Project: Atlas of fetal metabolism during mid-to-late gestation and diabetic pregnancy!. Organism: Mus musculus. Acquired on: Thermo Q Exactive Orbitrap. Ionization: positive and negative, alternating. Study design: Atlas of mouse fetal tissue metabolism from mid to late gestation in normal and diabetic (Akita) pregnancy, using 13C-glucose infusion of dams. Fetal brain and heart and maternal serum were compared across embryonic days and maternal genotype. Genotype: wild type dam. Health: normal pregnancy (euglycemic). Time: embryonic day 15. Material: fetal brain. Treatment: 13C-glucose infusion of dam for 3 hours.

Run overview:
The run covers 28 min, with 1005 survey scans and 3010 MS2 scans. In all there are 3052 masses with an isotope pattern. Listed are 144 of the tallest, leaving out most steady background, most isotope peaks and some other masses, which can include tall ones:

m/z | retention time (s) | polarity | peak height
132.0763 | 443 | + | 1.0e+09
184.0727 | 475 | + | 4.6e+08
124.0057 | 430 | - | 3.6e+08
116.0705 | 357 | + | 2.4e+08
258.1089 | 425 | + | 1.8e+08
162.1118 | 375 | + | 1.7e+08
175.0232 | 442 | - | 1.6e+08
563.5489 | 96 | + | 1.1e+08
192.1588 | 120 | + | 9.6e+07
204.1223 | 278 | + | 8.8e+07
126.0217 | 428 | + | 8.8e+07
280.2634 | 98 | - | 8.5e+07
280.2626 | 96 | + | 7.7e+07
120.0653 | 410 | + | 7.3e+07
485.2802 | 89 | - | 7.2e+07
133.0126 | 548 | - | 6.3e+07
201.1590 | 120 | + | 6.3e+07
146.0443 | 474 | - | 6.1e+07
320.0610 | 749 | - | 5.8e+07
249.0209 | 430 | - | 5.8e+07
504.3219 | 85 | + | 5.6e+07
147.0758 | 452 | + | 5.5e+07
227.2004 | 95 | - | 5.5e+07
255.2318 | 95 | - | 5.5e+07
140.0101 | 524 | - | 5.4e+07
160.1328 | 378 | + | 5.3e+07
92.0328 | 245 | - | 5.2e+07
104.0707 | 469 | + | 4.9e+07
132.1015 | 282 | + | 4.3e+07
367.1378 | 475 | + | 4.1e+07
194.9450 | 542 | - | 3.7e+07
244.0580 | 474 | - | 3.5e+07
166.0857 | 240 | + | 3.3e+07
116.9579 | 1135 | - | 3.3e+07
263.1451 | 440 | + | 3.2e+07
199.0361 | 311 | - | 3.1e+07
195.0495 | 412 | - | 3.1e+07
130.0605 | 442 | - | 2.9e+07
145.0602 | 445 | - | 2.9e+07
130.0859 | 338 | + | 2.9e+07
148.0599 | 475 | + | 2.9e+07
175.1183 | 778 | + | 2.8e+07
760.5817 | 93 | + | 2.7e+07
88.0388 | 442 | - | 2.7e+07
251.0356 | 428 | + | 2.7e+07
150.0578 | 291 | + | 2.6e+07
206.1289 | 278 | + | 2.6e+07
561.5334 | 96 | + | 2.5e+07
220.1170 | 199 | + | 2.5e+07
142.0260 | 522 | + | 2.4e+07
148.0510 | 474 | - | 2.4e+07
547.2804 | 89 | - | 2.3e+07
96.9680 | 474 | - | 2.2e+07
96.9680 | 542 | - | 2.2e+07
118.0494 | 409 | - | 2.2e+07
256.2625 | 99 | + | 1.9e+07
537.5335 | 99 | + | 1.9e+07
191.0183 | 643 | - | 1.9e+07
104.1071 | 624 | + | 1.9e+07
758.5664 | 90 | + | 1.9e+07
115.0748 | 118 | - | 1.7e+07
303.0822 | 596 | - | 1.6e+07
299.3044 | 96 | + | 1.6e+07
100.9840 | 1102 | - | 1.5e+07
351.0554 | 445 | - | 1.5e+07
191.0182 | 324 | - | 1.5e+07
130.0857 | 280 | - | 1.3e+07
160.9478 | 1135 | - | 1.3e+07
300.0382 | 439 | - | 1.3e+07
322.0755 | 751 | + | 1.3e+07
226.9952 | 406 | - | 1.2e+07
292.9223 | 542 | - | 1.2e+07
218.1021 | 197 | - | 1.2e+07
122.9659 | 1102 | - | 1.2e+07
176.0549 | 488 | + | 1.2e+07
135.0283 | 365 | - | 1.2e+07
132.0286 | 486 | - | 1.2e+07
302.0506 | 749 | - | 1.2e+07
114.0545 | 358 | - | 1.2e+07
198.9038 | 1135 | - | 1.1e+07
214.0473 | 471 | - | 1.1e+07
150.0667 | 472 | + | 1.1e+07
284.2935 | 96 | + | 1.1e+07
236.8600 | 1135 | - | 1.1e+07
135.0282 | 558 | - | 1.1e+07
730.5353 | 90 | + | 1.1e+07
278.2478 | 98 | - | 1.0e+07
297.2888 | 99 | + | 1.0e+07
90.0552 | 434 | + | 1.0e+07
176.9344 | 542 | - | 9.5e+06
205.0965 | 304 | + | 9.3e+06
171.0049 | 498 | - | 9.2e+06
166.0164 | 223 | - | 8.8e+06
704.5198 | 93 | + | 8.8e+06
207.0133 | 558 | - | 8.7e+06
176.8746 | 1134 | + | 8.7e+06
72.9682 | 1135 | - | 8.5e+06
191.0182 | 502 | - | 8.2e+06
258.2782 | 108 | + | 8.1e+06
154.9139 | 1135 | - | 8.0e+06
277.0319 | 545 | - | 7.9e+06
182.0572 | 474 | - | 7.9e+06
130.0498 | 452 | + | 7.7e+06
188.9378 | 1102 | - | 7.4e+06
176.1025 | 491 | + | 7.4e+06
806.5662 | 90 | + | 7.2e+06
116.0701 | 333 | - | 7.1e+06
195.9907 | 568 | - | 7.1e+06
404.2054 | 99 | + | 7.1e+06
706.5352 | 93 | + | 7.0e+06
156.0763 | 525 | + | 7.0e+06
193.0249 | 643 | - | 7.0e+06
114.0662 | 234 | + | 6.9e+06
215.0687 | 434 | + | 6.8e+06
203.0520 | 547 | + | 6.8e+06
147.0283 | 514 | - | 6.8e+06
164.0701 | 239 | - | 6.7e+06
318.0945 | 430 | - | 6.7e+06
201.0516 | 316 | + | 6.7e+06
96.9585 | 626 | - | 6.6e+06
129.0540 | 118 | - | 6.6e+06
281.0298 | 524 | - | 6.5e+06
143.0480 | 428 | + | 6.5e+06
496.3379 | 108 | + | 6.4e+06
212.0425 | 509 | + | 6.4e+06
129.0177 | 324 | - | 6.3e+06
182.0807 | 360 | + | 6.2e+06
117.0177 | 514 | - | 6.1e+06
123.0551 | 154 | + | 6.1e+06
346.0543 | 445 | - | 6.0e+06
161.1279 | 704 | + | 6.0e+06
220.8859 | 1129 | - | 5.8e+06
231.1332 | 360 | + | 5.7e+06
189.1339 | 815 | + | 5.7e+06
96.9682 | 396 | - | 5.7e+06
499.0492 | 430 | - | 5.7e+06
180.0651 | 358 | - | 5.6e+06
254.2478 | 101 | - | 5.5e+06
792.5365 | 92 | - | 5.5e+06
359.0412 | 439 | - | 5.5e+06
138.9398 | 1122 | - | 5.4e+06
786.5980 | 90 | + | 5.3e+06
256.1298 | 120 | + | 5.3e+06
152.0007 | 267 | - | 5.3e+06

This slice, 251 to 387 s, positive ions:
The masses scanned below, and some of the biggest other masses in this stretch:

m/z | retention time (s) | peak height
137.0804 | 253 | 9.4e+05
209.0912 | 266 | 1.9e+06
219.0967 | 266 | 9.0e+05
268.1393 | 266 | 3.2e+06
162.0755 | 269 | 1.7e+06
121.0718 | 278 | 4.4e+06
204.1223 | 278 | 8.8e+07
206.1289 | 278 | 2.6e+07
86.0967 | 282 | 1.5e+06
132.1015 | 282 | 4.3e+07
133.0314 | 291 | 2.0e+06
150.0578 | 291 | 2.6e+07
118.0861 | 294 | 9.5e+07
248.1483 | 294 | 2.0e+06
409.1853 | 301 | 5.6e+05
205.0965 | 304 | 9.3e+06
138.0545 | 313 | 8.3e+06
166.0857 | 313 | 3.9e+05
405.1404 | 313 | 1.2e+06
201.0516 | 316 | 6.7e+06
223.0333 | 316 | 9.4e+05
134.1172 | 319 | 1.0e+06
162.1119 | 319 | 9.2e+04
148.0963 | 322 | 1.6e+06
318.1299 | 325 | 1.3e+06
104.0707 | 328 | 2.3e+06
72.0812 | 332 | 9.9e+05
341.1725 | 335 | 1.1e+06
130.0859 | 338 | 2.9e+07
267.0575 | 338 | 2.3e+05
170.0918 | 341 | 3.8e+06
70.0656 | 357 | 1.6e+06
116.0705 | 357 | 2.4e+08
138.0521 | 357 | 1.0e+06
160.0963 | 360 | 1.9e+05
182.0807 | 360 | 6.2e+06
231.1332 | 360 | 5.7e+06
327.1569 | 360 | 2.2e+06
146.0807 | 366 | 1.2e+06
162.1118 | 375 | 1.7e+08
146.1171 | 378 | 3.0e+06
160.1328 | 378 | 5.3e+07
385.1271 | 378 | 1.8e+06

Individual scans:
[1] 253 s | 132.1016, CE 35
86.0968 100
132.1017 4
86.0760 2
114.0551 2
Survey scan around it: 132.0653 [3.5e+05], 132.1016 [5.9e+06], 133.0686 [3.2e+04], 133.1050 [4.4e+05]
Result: Ion C6H14NO2+, likely [M+H]+ of C6H13NO2; structure open. Class: Carboxylic acids and derivatives.
Fragment ions: 132.1017 C6H14NO2+ (precursor); 86.0968 C5H12N+ (loss of CH2O2)
Ranked candidates for C6H13NO2 [M+H]+: Isoleucine, CCC(C)C(N)C(=O)O: 0.27; Leucine, CC(C)CC(N)C(=O)O: 0.06; none of these: 0.67

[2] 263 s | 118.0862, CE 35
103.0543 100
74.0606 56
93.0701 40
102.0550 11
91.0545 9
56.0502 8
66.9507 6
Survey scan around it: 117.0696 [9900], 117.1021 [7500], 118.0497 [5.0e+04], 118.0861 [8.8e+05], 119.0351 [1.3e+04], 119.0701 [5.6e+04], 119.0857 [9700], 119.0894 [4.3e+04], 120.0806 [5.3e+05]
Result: Composition C5H12NO2+; not identified further. Some main peaks are unassigned, so the spectrum may be mixed.

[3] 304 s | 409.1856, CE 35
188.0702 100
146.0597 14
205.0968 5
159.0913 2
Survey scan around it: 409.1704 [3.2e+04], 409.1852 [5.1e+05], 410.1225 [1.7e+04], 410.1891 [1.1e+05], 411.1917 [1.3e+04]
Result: Composition C22H25N4O4+; not identified further.
Fragment ions: 205.0968 C11H13N2O2+; 188.0702 C11H10NO2+; 146.0597 C9H8NO+

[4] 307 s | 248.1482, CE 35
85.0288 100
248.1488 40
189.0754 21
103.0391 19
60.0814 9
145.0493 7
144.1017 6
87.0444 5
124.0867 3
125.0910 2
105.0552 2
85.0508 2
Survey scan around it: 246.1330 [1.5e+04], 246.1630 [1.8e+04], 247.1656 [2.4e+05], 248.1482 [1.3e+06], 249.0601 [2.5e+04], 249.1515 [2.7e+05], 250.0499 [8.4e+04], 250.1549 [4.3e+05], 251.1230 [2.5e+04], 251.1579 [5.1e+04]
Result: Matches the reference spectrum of CAR 4:0;O: C11H21NO5, ion [M+H]+.
Fragment ions: 248.1488 C11H22NO5+ (precursor); 189.0754 C8H13O5+ (loss of C3H9N); 144.1017 C7H14NO2+ (loss of C4H8O3); 103.0391 C4H7O3+ (loss of C7H15NO2); 85.0288 C4H5O2+ (loss of C7H17NO3); 60.0814 C3H10N+ (loss of C8H12O5)

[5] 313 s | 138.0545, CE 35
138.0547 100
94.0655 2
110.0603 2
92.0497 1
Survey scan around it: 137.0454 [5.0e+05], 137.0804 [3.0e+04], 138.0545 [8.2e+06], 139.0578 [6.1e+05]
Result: Composition C7H8NO2+; not identified further. Class: Pyridines and derivatives.
Fragment ions: 138.0547 C7H8NO2+ (precursor); 110.0603 C6H8NO+ (loss of CO); 94.0655 C6H8N+ (loss of CO2); 92.0497 C6H6N+ (loss of CH2O2)

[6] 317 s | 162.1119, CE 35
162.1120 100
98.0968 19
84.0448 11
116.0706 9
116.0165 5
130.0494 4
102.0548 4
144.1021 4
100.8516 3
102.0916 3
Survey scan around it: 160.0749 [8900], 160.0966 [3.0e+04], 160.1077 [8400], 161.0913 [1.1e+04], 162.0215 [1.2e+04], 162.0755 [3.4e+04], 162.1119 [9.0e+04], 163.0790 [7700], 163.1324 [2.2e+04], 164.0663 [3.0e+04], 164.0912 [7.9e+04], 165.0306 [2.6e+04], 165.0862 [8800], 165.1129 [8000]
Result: Composition C7H16NO3+; not identified further. Class: Carboxylic acids and derivatives.
Fragment ions: 162.1120 C7H16NO3+ (precursor); 144.1021 C7H14NO2+ (loss of H2O); 116.0706 C5H10NO2+ (loss of C2H6O); 102.0916 C5H12NO+ (loss of C2H4O2); 102.0548 C4H8NO2+ (loss of C3H8O); 98.0968 C6H12N+ (loss of CH2O2 + H2O); 84.0448 C4H6NO+

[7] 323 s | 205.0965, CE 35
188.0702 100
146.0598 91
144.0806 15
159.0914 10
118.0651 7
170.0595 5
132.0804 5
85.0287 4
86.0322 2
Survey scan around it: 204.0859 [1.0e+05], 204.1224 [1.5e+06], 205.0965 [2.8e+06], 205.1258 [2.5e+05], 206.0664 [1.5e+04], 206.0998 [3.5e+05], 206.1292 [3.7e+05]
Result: [M+H]+ of Tryptophan (C11H12N2O2); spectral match. NC(Cc1c[nH]c2ccccc12)C(=O)O Could also be O=C(O)CNCc1c[nH]c2ccccc12.
Fragment ions: 188.0702 C11H10NO2+ (loss of NH3); 170.0595 C11H8NO+ (loss of H2O + NH3); 159.0914 C10H11N2+ (loss of CH2O2); 146.0598 C9H8NO+ (loss of C2H5NO); 144.0806 C10H10N+ (loss of CH3NO2); 132.0804 C9H10N+ (loss of C2H3NO2); 118.0651 C8H8N+ (loss of C3H5NO2)

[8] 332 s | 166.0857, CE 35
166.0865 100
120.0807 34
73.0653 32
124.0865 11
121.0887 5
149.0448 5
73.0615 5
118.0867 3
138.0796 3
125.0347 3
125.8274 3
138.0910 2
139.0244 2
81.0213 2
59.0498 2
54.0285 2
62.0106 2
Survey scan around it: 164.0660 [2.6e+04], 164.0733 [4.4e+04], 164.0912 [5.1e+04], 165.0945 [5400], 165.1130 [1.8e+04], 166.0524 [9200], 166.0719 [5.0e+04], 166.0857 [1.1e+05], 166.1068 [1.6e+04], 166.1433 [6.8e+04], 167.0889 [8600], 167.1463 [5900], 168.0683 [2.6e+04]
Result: Composition C9H12NO2+; not identified further.
Fragment ions: 166.0865 C9H12NO2+ (precursor); 138.0910 C8H12NO+ (loss of CO); 121.0887 C8H11N+•; 120.0807 C8H10N+ (loss of CH2O2); 73.0653 C4H9O+ (loss of C5H3NO); 59.0498 C3H7O+ (loss of C6H5NO)

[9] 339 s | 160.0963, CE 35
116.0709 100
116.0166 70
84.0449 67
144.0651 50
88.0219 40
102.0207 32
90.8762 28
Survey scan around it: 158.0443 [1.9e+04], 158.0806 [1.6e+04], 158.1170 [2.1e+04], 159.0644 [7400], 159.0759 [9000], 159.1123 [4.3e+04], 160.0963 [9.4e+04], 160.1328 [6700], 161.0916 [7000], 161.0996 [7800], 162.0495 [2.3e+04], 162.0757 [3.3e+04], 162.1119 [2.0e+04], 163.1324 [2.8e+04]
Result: Composition C7H14NO3+; not identified further.
Fragment ions: 144.0651 C6H10NO3+ (loss of CH4); 116.0709 C5H10NO2+ (loss of C2H4O); 84.0449 C4H6NO+ (loss of C3H8O2)

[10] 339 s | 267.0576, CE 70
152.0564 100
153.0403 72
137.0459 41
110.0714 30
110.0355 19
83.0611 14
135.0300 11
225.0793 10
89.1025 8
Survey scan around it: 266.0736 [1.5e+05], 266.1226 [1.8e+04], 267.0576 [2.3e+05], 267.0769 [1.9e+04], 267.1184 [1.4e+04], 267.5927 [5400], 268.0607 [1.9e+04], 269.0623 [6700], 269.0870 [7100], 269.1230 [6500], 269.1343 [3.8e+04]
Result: Pseudouridine, O=c1[nH]cc(C2OC(CO)C(O)C2O)c(=O)[nH]1 or a close isomer (C9H12N2O6, [M+Na]+). Another ion of the same compound would help confirm this.
Fragment ions: 110.0355 C6H6O2+•; 83.0611 C4H7N2+ (loss of C5H5NaO6)

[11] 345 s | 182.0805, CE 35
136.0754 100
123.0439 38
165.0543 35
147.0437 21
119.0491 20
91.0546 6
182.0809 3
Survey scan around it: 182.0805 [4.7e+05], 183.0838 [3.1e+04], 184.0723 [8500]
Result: Tyrosine, C9H11NO3, [M+H]+, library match (level 2). SMILES NC(Cc1ccc(O)cc1)C(=O)O.
Fragment ions: 182.0809 C9H12NO3+ (precursor); 165.0543 C9H9O3+ (loss of NH3); 147.0437 C9H7O2+ (loss of H2O + NH3); 136.0754 C8H10NO+ (loss of CH2O2); 123.0439 C7H7O2+ (loss of C2H5NO); 119.0491 C8H7O+ (loss of CH5NO2); 91.0546 C7H7+ (loss of C2H5NO3)

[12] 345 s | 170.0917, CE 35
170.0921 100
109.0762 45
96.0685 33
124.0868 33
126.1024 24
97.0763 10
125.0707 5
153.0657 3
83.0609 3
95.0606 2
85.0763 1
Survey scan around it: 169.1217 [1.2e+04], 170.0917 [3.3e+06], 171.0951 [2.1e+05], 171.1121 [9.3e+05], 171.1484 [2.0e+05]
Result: Level 2: 3-methylhistidine | C7H11N3O2 | [M+H]+ | Cn1cncc1CC(N)C(=O)O Alternative with the same formula: 1-Methyl-L-histidine (Cn1cnc(CC(N)C(=O)O)c1).
Fragment ions: 170.0921 C7H12N3O2+ (precursor); 153.0657 C7H9N2O2+ (loss of NH3); 126.1024 C6H12N3+ (loss of CO2); 125.0707 C6H9N2O+ (loss of CH3NO); 124.0868 C6H10N3+ (loss of CH2O2); 109.0762 C6H9N2+ (loss of CH3NO2); 97.0763 C5H9N2+ (loss of C2H3NO2); 95.0606 C5H7N2+ (loss of C2H5NO2); 85.0763 C4H9N2+ (loss of C3H3NO2); 83.0609 C4H7N2+ (loss of C3H5NO2)

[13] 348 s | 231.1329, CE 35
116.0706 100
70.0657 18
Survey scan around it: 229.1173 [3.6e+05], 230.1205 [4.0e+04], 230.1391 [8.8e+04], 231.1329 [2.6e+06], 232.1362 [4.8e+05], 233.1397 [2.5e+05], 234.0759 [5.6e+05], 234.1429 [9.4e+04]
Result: Composition C10H19N2O4+; not identified further.
Fragment ions: 116.0706 C5H10NO2+ (loss of C5H9NO2); 70.0657 C4H8N+ (loss of C6H11NO4)

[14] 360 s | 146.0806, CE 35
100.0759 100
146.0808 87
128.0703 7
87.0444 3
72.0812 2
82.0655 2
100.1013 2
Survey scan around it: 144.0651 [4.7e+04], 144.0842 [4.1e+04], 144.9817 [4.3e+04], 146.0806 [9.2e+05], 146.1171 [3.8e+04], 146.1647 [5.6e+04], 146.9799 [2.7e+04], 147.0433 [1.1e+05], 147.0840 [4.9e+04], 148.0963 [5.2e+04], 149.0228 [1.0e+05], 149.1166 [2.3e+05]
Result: Ion C6H12NO3+, likely [M+H]+ of C6H11NO3; structure open. Class: Carboxylic acids and derivatives.
Fragment ions: 146.0808 C6H12NO3+ (precursor); 128.0703 C6H10NO2+ (loss of H2O); 100.0759 C5H10NO+ (loss of CH2O2)
Ranked candidates for C6H11NO3 [M+H]+: CN1CC(O)CC1C(=O)O: 0.30; O=C(O)C1CCC(O)CN1: 0.09; none of these: 0.61

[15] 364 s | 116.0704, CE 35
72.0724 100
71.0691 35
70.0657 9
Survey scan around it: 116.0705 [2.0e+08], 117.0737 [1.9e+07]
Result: Best ion formula, uncertain: C5H10NO2+. Some main peaks are unassigned, so the spectrum may be mixed.

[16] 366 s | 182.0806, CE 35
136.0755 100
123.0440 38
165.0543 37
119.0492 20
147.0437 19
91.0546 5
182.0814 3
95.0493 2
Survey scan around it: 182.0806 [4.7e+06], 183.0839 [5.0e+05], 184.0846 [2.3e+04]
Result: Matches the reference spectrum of Tyrosine. Formula C9H11NO3, ion [M+H]+, structure NC(Cc1ccc(O)cc1)C(=O)O.
Fragment ions: 182.0814 C9H12NO3+ (precursor); 165.0543 C9H9O3+ (loss of NH3); 147.0437 C9H7O2+ (loss of H2O + NH3); 136.0755 C8H10NO+ (loss of CH2O2); 123.0440 C7H7O2+ (loss of C2H5NO); 119.0492 C8H7O+ (loss of CH5NO2); 95.0493 C6H7O+ (loss of C3H5NO2); 91.0546 C7H7+ (loss of C2H5NO3)

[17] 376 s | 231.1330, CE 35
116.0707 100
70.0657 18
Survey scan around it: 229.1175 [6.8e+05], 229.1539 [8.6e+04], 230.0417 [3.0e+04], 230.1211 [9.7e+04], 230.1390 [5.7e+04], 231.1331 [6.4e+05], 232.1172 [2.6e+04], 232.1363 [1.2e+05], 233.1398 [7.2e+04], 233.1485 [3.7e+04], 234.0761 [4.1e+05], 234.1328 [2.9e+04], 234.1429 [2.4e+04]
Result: This mass peaks at the same time as that of scan 15, and the two masses fit one molecule, C5H9NO2, as [M+H]+ there and [2M+H]+ here. That would make the ion C10H19N2O4+.
Fragment ions: 116.0707 C5H10NO2+ (loss of C5H9NO2); 70.0657 C4H8N+ (loss of C6H11NO4)

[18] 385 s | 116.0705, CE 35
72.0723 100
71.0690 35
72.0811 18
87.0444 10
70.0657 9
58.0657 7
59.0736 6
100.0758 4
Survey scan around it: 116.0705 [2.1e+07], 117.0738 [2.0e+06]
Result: Ion C5H10NO2+, likely [M+H]+ of C5H9NO2; structure open. Some main peaks are unassigned, so the spectrum may be mixed.

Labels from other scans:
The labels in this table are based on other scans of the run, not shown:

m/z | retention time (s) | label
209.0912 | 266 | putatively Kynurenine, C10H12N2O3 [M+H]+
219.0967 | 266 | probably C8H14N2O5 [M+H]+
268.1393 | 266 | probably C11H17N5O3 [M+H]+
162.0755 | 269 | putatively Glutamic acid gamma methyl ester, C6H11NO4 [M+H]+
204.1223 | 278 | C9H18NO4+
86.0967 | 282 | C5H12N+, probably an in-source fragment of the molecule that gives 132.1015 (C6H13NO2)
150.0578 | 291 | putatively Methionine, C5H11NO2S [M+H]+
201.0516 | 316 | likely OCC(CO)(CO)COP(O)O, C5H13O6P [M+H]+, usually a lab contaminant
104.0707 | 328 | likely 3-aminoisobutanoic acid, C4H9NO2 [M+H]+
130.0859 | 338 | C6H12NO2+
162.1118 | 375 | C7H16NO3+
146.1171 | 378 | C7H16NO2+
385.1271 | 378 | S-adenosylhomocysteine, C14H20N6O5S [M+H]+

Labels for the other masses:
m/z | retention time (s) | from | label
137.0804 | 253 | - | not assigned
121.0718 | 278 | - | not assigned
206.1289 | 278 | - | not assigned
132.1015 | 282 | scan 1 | probably C6H13NO2 [M+H]+
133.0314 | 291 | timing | probably [M+H-NH3]+ of the molecule that gives 150.0578 (putatively Methionine)
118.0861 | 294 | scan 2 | probably C5H12NO2+ (the spectrum may be mixed)
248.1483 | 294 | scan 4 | putatively CAR 4:0;O, C11H21NO5 [M+H]+
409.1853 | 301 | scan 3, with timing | probably [2M+H]+ of the molecule that gives 205.0965 (putatively Tryptophan or an isomer)
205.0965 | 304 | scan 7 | putatively Tryptophan or an isomer, C11H12N2O2 [M+H]+
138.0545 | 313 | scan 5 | C7H8NO2+
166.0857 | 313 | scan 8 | C9H12NO2+
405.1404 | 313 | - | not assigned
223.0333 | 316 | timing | probably [M+Na]+ of the molecule that gives 201.0516 (likely OCC(CO)(CO)COP(O)O), usually a lab contaminant
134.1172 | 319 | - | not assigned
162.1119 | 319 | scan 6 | C7H16NO3+
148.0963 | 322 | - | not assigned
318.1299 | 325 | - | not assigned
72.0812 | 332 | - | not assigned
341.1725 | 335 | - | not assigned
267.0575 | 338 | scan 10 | likely Pseudouridine or an isomer, C9H12N2O6 [M+Na]+
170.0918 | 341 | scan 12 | putatively 3-methylhistidine or an isomer, C7H11N3O2 [M+H]+
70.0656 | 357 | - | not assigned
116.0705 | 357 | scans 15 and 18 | probably C5H9NO2 [M+H]+ (the spectrum may be mixed)
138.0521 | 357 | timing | probably [M+Na]+ of the molecule that gives 116.0705 (C5H9NO2)
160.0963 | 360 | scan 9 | C7H14NO3+
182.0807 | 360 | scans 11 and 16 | putatively Tyrosine, C9H11NO3 [M+H]+
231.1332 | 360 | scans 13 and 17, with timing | probably [2M+H]+ of the molecule that gives 116.0705 (C5H9NO2)
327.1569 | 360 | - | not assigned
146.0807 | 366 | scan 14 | probably C6H11NO3 [M+H]+
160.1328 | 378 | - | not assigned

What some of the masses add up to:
- At 282 s, 2 masses probably come from one molecule, C6H13NO2: 132.1015 [M+H]+ and 86.0967 fragment.
- At 291 s, 2 masses probably come from one molecule, putatively Methionine (C5H11NO2S): 150.0578 [M+H]+ and 133.0314 [M+H-NH3]+.
- At 304 s, 2 masses probably come from one molecule, putatively Tryptophan or an isomer (C11H12N2O2): 205.0965 [M+H]+ and 409.1853 [2M+H]+.
- At 316 s, 2 masses probably come from one molecule, likely OCC(CO)(CO)COP(O)O (C5H13O6P), usually a lab contaminant: 201.0516 [M+H]+ and 223.0333 [M+Na]+.
- At 357 s, 3 masses probably come from one molecule, C5H9NO2: 116.0705 [M+H]+, 138.0521 [M+Na]+ and 231.1332 [2M+H]+.